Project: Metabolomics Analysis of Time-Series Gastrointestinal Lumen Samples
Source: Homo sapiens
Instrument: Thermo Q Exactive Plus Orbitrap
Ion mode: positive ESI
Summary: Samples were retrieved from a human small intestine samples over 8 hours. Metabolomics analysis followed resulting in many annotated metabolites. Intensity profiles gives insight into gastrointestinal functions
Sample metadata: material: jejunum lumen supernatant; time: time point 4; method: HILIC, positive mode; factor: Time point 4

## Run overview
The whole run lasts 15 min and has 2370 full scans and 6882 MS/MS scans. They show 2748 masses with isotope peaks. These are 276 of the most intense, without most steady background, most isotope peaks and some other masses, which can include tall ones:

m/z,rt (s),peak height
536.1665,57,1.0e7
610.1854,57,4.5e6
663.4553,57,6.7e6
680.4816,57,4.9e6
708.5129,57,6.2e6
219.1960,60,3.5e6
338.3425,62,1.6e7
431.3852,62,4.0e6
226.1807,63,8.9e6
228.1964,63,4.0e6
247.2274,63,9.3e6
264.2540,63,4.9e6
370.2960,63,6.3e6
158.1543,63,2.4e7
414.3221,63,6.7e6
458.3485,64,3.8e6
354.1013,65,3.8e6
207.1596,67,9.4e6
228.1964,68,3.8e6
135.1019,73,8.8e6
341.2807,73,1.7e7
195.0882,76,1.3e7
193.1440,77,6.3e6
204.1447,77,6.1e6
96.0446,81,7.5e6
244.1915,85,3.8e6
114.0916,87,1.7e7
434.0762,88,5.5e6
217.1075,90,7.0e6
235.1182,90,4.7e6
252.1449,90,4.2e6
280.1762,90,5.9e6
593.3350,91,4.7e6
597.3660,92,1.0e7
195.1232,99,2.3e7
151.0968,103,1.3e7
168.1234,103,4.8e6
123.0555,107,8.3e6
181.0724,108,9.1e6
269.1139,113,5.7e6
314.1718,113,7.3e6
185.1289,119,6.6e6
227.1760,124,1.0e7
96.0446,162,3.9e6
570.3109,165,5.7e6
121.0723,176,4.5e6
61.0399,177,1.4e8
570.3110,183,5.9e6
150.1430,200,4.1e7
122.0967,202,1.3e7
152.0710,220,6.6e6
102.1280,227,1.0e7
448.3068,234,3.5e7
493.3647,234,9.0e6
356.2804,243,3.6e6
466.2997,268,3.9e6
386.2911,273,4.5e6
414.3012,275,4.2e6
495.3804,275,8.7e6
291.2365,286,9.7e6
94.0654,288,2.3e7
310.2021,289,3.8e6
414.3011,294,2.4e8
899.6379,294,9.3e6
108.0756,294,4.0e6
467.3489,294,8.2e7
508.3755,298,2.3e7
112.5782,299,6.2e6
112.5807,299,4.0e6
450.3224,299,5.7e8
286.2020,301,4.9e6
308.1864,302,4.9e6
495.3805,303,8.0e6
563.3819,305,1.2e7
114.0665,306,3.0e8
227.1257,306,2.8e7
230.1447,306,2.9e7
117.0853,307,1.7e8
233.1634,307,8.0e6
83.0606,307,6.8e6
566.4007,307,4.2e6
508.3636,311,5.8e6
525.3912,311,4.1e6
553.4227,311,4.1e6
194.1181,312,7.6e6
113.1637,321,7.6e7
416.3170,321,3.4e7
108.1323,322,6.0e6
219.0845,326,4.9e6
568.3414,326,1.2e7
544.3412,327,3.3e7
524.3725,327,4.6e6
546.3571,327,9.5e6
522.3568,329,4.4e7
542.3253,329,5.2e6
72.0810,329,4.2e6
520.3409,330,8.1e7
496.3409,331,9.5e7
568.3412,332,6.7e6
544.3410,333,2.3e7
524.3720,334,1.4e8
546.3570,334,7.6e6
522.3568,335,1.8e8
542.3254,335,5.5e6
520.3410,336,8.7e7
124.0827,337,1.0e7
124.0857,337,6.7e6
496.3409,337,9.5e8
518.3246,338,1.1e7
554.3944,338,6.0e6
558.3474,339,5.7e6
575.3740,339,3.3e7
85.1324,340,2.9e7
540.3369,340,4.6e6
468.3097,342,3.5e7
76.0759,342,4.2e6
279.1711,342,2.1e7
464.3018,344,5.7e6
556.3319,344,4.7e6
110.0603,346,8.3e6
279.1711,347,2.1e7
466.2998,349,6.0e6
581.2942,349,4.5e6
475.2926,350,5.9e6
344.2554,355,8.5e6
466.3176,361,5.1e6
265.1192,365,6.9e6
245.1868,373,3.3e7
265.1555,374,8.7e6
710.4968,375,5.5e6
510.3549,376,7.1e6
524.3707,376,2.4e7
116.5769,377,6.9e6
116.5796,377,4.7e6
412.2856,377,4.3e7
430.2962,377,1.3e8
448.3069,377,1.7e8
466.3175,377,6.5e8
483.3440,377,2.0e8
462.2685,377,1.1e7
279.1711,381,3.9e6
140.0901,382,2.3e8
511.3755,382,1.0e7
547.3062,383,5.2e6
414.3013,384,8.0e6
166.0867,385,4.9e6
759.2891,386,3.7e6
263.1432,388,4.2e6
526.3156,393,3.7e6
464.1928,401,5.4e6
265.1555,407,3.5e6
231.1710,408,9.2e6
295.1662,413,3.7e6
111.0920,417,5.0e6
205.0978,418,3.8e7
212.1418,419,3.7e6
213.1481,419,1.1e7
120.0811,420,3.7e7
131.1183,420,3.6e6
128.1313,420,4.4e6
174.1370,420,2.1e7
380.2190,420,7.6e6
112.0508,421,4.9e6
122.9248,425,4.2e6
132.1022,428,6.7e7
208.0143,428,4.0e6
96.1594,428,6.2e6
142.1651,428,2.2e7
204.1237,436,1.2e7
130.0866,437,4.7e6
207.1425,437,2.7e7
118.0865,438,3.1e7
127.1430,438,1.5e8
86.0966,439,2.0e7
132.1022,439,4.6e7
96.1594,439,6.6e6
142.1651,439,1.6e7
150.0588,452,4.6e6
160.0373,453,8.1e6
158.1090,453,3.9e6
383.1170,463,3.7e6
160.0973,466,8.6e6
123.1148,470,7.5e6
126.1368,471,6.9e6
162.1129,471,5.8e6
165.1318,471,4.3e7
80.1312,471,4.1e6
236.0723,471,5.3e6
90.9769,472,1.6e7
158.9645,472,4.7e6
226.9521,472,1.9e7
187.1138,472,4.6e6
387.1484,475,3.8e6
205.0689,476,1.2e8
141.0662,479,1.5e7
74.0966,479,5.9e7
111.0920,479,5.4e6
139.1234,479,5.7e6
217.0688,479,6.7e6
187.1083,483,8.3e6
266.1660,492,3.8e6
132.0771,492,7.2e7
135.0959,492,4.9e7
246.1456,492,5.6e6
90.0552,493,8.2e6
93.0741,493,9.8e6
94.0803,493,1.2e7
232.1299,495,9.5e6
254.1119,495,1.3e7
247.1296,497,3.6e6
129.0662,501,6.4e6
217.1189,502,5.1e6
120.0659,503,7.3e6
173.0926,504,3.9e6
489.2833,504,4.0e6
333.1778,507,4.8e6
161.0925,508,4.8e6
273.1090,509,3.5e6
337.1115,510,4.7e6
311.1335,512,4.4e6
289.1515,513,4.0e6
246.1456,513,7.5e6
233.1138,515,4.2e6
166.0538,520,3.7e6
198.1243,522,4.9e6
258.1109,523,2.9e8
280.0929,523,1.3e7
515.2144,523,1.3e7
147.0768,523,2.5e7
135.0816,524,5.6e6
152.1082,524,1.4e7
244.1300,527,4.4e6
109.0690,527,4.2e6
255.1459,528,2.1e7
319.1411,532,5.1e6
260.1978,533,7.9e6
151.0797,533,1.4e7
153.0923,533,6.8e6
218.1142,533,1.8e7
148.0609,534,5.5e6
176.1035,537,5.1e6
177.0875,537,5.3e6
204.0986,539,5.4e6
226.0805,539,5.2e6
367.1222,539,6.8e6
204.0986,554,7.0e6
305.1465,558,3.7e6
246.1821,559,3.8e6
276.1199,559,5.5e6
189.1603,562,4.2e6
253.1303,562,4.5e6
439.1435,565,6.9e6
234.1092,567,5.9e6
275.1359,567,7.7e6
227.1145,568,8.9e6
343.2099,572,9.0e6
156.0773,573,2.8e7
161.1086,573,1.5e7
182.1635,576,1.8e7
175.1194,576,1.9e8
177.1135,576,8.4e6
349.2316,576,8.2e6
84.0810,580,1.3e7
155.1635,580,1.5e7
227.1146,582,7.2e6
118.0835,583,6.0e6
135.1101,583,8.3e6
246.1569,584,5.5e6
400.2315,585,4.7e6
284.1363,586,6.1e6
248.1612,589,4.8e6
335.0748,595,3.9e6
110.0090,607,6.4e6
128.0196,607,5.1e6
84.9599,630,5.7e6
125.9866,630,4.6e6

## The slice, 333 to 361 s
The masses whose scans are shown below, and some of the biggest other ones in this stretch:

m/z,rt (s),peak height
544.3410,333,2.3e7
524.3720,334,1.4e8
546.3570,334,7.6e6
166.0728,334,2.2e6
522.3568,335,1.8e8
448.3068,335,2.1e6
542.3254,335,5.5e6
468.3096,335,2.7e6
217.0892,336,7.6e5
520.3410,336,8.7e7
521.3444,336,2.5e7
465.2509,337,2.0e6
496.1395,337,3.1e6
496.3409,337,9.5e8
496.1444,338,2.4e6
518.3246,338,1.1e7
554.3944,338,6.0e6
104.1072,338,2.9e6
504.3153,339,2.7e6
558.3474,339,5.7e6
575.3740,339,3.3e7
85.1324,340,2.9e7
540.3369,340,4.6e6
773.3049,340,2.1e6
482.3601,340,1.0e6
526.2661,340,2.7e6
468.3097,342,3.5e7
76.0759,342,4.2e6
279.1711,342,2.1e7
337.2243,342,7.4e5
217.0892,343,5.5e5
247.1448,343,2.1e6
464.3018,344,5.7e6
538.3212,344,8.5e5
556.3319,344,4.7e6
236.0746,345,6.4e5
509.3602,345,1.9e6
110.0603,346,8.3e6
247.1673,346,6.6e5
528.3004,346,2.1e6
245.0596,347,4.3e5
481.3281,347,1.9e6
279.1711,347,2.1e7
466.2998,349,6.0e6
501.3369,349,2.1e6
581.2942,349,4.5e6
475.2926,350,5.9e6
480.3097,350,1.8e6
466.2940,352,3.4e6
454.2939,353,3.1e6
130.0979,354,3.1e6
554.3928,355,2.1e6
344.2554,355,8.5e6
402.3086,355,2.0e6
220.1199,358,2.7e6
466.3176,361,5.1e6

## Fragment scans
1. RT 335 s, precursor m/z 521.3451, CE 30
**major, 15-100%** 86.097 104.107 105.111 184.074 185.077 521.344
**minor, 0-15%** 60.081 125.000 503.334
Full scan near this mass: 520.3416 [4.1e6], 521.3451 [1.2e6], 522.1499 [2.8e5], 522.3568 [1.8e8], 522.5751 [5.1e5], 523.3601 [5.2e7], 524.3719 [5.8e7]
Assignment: Likely the lipid LPC 18:2 (C26H50NO7P, [M+H]+). The selected precursor is its M+1 isotope peak. Estimated probability 0.83.

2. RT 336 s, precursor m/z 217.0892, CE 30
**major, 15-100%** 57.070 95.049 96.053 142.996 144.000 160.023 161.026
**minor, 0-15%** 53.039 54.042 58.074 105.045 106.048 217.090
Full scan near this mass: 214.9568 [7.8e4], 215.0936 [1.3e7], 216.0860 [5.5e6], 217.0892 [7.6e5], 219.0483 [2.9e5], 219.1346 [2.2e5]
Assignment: Probably not a sample metabolite as such: magnesium adduct ion, MgC4H16N3O4Na+. Estimated probability 0.55.

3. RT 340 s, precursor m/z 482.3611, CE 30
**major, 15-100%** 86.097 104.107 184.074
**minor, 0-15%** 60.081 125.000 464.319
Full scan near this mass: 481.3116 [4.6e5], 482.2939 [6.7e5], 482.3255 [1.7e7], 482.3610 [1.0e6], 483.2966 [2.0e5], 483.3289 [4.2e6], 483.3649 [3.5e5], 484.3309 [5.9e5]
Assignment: Likely the lipid LPC O-16:0 (C24H52NO6P, [M+H]+). Estimated probability 0.89. The spectrum may be mixed.
Annotated peaks:
  60.081: C3H10N+
  86.097: C5H12N+
  104.107: C5H14NO+
  125.000: C2H6O4P+
  184.074: C5H15NO4P+

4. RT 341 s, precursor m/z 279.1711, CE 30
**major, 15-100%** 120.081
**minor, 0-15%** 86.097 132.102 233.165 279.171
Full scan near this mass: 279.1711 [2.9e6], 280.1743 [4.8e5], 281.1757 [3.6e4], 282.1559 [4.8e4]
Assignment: Tentatively H-Phe-Leu-OH, CC(C)CC(NC(=O)C(N)Cc1ccccc1)C(=O)O or a related isomer (C15H22N2O3, [M+H]+). Estimated probability 0.55.
Annotated peaks:
  86.097: C5H12N+
  120.081: C8H10N+
  132.102: C6H14NO2+
  233.165: C14H21N2O+ loss of CH2O2
  279.171: precursor

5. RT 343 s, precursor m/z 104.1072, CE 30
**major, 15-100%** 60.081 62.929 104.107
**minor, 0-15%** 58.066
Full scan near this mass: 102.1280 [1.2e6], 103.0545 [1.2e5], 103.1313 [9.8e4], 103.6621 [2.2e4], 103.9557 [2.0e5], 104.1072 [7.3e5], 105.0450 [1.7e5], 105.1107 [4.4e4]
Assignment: Composition C5H14NO+; not identified further. Possibly formed in the source.

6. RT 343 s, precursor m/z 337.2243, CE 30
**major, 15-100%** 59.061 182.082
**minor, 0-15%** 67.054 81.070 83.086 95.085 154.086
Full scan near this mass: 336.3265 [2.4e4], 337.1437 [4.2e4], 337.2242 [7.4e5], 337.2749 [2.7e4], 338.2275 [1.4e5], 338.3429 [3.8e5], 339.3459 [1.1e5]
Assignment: Formula C17H28N4O3 ([M+H]+), rings plus double bonds: 6. No structure assigned.
Annotated peaks:
  59.061: C2H7N2+
  67.054: C5H7+
  81.070: C6H9+
  83.086: C6H11+
  95.085: C7H11+
  154.086: C8H12NO2+
  182.082: C9H12NO3+

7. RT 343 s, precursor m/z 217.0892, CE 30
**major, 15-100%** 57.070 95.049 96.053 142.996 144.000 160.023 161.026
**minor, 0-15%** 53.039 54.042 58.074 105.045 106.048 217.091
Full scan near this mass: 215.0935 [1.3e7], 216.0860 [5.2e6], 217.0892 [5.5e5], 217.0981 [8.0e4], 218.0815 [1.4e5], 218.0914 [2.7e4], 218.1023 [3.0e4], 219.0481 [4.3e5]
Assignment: Probably not a sample metabolite as such: magnesium adduct ion, MgC4H16N3O4Na+. Estimated probability 0.55.

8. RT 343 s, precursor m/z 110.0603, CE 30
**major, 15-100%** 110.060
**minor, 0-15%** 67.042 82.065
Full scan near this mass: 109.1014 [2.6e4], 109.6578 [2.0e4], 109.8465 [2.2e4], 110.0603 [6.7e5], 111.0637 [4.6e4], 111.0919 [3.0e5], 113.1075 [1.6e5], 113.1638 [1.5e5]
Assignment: Likely formula C6H7NO ([M+H]+, ion C6H8NO+). Estimated probability 0.86.
Annotated peaks:
  82.065: C5H8N+ loss of CO
  110.060: precursor
Ranked candidates for C6H7NO [M+H]+:
  Cn1cccc1C=O, p=0.18
  3-Hydroxy-2-methylpyridine, Cc1ncccc1O, p=0.07
  6-Methyl-3-hydroxypyridine, Cc1ccc(O)cn1, p=0.05
  none of these, p=0.70

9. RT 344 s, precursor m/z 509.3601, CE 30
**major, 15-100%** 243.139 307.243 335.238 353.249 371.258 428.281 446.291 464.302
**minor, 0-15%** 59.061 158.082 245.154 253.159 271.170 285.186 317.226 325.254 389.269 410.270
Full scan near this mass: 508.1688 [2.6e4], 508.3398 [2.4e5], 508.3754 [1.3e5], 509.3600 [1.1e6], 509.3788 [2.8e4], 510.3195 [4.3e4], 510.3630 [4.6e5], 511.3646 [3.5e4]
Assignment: Likely formula C28H45NO6 ([M+NH4]+, ion C28H49N2O6+). Estimated probability 0.92.
Annotated peaks:
  59.061: C2H7N2+
  158.082: C7H12NO3+
  243.139: C16H19O2+
  245.154: C16H21O2+
  253.159: C18H21O+
  271.170: C18H23O2+
  389.269: C24H37O4+
  410.270: C26H36NO3+
  428.281: C26H38NO4+
  446.291: C26H40NO5+
  464.302: C26H42NO6+ loss of C2H7N
Ranked candidates for C28H45NO6 [M+NH4]+:
  CC(CCC(=O)NCCCC(=O)O)C1CCC2C3C(O)CC4CC(O)CCC4(C)C3CC(=O)C12C (in silico), p=0.19
  none of these, p=0.81

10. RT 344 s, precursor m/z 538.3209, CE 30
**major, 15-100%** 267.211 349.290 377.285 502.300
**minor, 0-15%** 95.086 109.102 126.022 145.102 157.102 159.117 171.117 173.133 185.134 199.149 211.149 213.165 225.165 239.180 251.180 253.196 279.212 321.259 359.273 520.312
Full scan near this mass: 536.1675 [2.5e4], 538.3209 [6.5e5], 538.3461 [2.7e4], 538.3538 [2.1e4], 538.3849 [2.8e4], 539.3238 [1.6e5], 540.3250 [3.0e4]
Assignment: Composition C29H48NO6S+; not identified further. Estimated probability 0.99. Class: Steroids and steroid derivatives.
Annotated peaks:
  95.086: C7H11+
  109.102: C8H13+
  126.022: C2H8NO3S+
  145.102: C11H13+
  157.102: C12H13+
  159.117: C12H15+
  171.117: C13H15+
  173.133: C13H17+
  185.134: C14H17+
  199.149: C15H19+
  211.149: C16H19+
  213.165: C16H21+
  225.165: C17H21+
  239.180: C18H23+
  251.180: C19H23+
  253.196: C19H25+
  267.211: C20H27+
  279.212: C21H27+
  321.259: C24H33+
  349.290: C26H37+
  359.273: C27H35+
  377.285: C27H37O+
  502.300: C29H44NO4S+ loss of 2 H2O
  520.312: C29H46NO5S+ loss of H2O

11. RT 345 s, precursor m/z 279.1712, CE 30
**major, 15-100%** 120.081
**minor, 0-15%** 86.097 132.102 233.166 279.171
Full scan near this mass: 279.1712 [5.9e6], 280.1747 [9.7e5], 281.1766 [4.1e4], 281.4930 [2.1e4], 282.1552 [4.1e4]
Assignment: Tentatively H-Phe-Leu-OH, CC(C)CC(NC(=O)C(N)Cc1ccccc1)C(=O)O or a related isomer (C15H22N2O3, [M+H]+). Estimated probability 0.55. Class: Carboxylic acids and derivatives.
Annotated peaks:
  86.097: C5H12N+
  120.081: C8H10N+
  132.102: C6H14NO2+
  233.166: C14H21N2O+ loss of CH2O2
  279.171: precursor

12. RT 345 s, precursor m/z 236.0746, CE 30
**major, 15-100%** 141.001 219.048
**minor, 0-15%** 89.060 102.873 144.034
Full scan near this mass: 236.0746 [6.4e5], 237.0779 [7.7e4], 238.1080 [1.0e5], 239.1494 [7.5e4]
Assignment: Best ion formula, uncertain: C12H14NO2S+. Estimated probability 0.88.
Annotated peaks:
  141.001: C6H5O2S+ loss of C6H9N
  219.048: C12H11O2S+ loss of NH3

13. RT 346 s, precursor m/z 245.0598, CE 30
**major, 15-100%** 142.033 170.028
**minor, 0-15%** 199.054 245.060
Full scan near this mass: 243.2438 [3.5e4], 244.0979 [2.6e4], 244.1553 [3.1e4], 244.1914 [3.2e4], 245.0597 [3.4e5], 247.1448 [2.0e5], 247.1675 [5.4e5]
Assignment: Likely formula C9H12N2O4S ([M+H]+, ion C9H13N2O4S+). Estimated probability 0.98. Class: Carboxylic acids and derivatives.
Annotated peaks:
  142.033: C6H8NOS+
  170.028: C7H8NO2S+ loss of C2H5NO2
  199.054: C8H11N2O2S+ loss of CH2O2
  245.060: precursor
Ranked candidates for C9H12N2O4S [M+H]+:
  O=C(O)CNC(=O)C1CSC2CCC(=O)N21 (in silico), p=0.13
  Cc1sc(=O)n(CC(=O)NCC(=O)O)c1C, p=0.06
  none of these, p=0.81

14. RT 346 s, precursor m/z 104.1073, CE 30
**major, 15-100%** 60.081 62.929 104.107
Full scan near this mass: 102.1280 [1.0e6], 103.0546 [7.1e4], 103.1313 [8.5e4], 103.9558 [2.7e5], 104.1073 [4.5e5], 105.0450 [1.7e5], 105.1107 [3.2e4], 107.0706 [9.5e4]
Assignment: Composition C5H14NO+; not identified further. Possibly formed in the source.

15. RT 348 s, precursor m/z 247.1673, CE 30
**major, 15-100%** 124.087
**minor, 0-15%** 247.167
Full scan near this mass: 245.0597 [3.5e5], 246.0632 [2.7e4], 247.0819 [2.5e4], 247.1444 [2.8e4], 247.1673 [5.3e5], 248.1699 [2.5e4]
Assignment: Best ion formula, uncertain: C12H19N6+. Estimated probability 0.74.
Annotated peaks:
  124.087: C6H10N3+
  247.167: precursor

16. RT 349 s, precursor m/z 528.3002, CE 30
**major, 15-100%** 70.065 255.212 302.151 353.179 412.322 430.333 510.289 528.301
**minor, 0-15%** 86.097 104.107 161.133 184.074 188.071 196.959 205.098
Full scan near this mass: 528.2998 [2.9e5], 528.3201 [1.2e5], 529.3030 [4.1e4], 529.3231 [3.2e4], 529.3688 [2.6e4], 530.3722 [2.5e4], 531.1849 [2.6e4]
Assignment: Likely formula C27H45NO7S ([M+H]+, ion C27H46NO7S+). Estimated probability 0.87. Class: Steroids and steroid derivatives.
Annotated peaks:
  70.065: C4H8N+
  86.097: C5H12N+
  104.107: C5H14NO+
  161.133: C12H17+
  188.071: C11H10NO2+
  255.212: C19H27+
  353.179: C19H29O4S+
  430.333: C27H44NO3+ loss of H2O4S
  510.289: C27H44NO6S+ loss of H2O
  528.301: precursor

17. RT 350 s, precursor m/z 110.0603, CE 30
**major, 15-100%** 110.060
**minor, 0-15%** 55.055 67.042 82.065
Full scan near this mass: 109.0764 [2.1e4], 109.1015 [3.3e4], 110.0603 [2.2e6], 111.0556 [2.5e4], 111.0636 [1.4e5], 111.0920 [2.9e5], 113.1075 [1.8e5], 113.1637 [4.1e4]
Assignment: Likely formula C6H7NO ([M+H]+, ion C6H8NO+). Estimated probability 0.82.
Annotated peaks:
  55.055: C4H7+ loss of C2HNO
  82.065: C5H8N+ loss of CO
  110.060: precursor
Ranked candidates for C6H7NO [M+H]+:
  Cn1cccc1C=O, p=0.46
  6-Methyl-3-hydroxypyridine, Cc1ccc(O)cn1, p=0.06
  3-Hydroxy-2-methylpyridine, Cc1ncccc1O, p=0.03
  none of these, p=0.45

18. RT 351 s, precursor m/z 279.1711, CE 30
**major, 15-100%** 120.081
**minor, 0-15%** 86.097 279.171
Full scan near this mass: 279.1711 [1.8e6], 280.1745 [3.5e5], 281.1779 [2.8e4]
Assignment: Tentatively H-Phe-Leu-OH, CC(C)CC(NC(=O)C(N)Cc1ccccc1)C(=O)O or a related isomer (C15H22N2O3, [M+H]+). Estimated probability 0.55.
Annotated peaks:
  86.097: C5H12N+
  120.081: C8H10N+
  279.171: precursor

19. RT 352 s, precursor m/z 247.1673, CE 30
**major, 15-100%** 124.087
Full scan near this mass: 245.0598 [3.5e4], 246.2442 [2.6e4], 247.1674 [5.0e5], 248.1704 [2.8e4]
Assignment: Best ion formula, uncertain: C12H19N6+. Estimated probability 0.74.
Annotated peaks:
  124.087: C6H10N3+

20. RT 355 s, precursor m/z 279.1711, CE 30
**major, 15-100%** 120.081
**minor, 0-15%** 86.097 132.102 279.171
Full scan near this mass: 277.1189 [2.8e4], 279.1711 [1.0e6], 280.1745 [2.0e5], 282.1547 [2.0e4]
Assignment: Tentatively H-Phe-Leu-OH, CC(C)CC(NC(=O)C(N)Cc1ccccc1)C(=O)O or a related isomer (C15H22N2O3, [M+H]+). Estimated probability 0.55.
Annotated peaks:
  86.097: C5H12N+
  120.081: C8H10N+
  132.102: C6H14NO2+
  279.171: precursor

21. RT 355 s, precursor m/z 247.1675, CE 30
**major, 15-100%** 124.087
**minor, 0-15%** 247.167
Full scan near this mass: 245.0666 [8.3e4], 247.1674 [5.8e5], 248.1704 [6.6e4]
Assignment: Composition C12H19N6+; not identified further. A better scan would help confirm this. Estimated probability 0.97.
Annotated peaks:
  124.087: C6H10N3+
  247.167: precursor

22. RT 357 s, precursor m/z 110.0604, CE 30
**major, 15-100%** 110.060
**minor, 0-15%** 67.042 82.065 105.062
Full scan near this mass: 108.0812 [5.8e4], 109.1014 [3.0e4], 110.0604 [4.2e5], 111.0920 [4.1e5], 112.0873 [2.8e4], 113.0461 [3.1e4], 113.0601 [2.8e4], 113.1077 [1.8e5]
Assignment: [M+H]+ of C6H7NO; best candidate, uncertain: Cn1cccc1C=O. Estimated probability 0.59.
Annotated peaks:
  82.065: C5H8N+ loss of CO
  110.060: precursor
Ranked candidates for C6H7NO [M+H]+:
  Cn1cccc1C=O, p=0.59
  2-(3H-pyrrol-4-yl)acetaldehyde, O=CCC1=CN=CC1, p=0.04
  none of these, p=0.37

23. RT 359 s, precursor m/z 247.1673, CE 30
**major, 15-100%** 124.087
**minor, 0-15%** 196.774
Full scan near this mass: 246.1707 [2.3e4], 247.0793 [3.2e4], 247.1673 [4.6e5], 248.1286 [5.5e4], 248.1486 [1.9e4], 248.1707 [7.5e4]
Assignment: Best ion formula, uncertain: C12H19N6+. Estimated probability 0.70.
Annotated peaks:
  124.087: C6H10N3+

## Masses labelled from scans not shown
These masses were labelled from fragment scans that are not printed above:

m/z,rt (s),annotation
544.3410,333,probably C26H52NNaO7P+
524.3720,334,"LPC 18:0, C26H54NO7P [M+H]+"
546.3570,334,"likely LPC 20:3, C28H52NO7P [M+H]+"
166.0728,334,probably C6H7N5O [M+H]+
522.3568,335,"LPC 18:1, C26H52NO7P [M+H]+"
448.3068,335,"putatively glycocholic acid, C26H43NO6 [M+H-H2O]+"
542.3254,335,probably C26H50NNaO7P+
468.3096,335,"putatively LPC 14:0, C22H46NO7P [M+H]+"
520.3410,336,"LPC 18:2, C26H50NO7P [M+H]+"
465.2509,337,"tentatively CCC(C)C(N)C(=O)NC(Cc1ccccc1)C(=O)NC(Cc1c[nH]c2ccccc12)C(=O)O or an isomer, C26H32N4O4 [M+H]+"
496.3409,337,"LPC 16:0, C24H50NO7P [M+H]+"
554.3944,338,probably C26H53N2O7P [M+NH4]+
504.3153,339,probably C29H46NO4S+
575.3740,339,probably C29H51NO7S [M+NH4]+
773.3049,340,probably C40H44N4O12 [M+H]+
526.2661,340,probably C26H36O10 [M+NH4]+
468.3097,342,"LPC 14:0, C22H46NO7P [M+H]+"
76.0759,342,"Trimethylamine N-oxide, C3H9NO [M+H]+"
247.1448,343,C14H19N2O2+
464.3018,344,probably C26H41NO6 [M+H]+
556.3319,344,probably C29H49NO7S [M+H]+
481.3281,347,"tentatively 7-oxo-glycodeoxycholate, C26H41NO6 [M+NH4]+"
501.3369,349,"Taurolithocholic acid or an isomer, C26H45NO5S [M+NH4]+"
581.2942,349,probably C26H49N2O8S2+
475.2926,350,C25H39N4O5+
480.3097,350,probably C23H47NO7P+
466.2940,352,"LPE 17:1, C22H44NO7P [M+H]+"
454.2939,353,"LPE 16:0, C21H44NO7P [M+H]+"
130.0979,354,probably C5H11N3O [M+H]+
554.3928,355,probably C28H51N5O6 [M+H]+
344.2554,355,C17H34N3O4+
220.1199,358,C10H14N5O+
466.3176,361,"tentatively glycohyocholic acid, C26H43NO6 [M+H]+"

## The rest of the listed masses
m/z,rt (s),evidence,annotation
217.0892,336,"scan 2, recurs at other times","probably a magnesium adduct ion (perhaps background, or a peak's tail)"
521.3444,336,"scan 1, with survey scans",probably an isotope peak of 520.3410
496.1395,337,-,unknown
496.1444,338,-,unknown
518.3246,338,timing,probably [M+Na]+ of the molecule that gives 496.3409 (LPC 16:0)
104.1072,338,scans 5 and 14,probably C5H14NO+
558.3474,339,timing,probably [M+H]+ of the molecule that gives 575.3740 (C29H51NO7S)
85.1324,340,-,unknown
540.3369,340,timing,probably [M+H-H2O]+ of the molecule that gives 575.3740 (C29H51NO7S)
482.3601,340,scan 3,"likely LPC O-16:0, C24H52NO6P [M+H]+ (the spectrum may be mixed)"
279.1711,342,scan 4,"tentatively H-Phe-Leu-OH or an isomer, C15H22N2O3 [M+H]+"
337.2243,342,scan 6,probably C17H28N4O3 [M+H]+
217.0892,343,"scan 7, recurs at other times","probably a magnesium adduct ion (perhaps background, or a peak's tail)"
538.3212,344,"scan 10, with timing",probably [M+H-H2O]+ of the molecule that gives 556.3319 (C29H49NO7S)
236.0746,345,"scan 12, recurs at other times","tentatively C12H14NO2S+ (perhaps background, or a peak's tail)"
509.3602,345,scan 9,probably C28H45NO6 [M+NH4]+
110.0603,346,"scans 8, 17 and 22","tentatively Cn1cccc1C=O, C6H7NO [M+H]+"
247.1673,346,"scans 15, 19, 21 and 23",tentatively C12H19N6+
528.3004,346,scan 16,probably C27H45NO7S [M+H]+
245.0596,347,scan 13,probably C9H12N2O4S [M+H]+
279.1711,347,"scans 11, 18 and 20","tentatively H-Phe-Leu-OH or an isomer, C15H22N2O3 [M+H]+"
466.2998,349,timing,probably [M+H-H2O]+ of the molecule that gives 501.3369 (Taurolithocholic acid or an isomer)
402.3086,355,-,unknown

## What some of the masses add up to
- At 337 s, 2 masses probably come from one molecule, LPC 16:0 (C24H50NO7P): 496.3409 [M+H]+ and 518.3246 [M+Na]+.
- At 339 s, 3 masses probably come from one molecule, C29H51NO7S: 575.3740 [M+NH4]+, 558.3474 [M+H]+ and 540.3369 [M+H-H2O]+.
- At 344 s, 2 masses probably come from one molecule, C29H49NO7S: 556.3319 [M+H]+ and 538.3212 [M+H-H2O]+.
- At 349 s, 2 masses probably come from one molecule, Taurolithocholic acid or an isomer (C26H45NO5S): 501.3369 [M+NH4]+ and 466.2998 [M+H-H2O]+.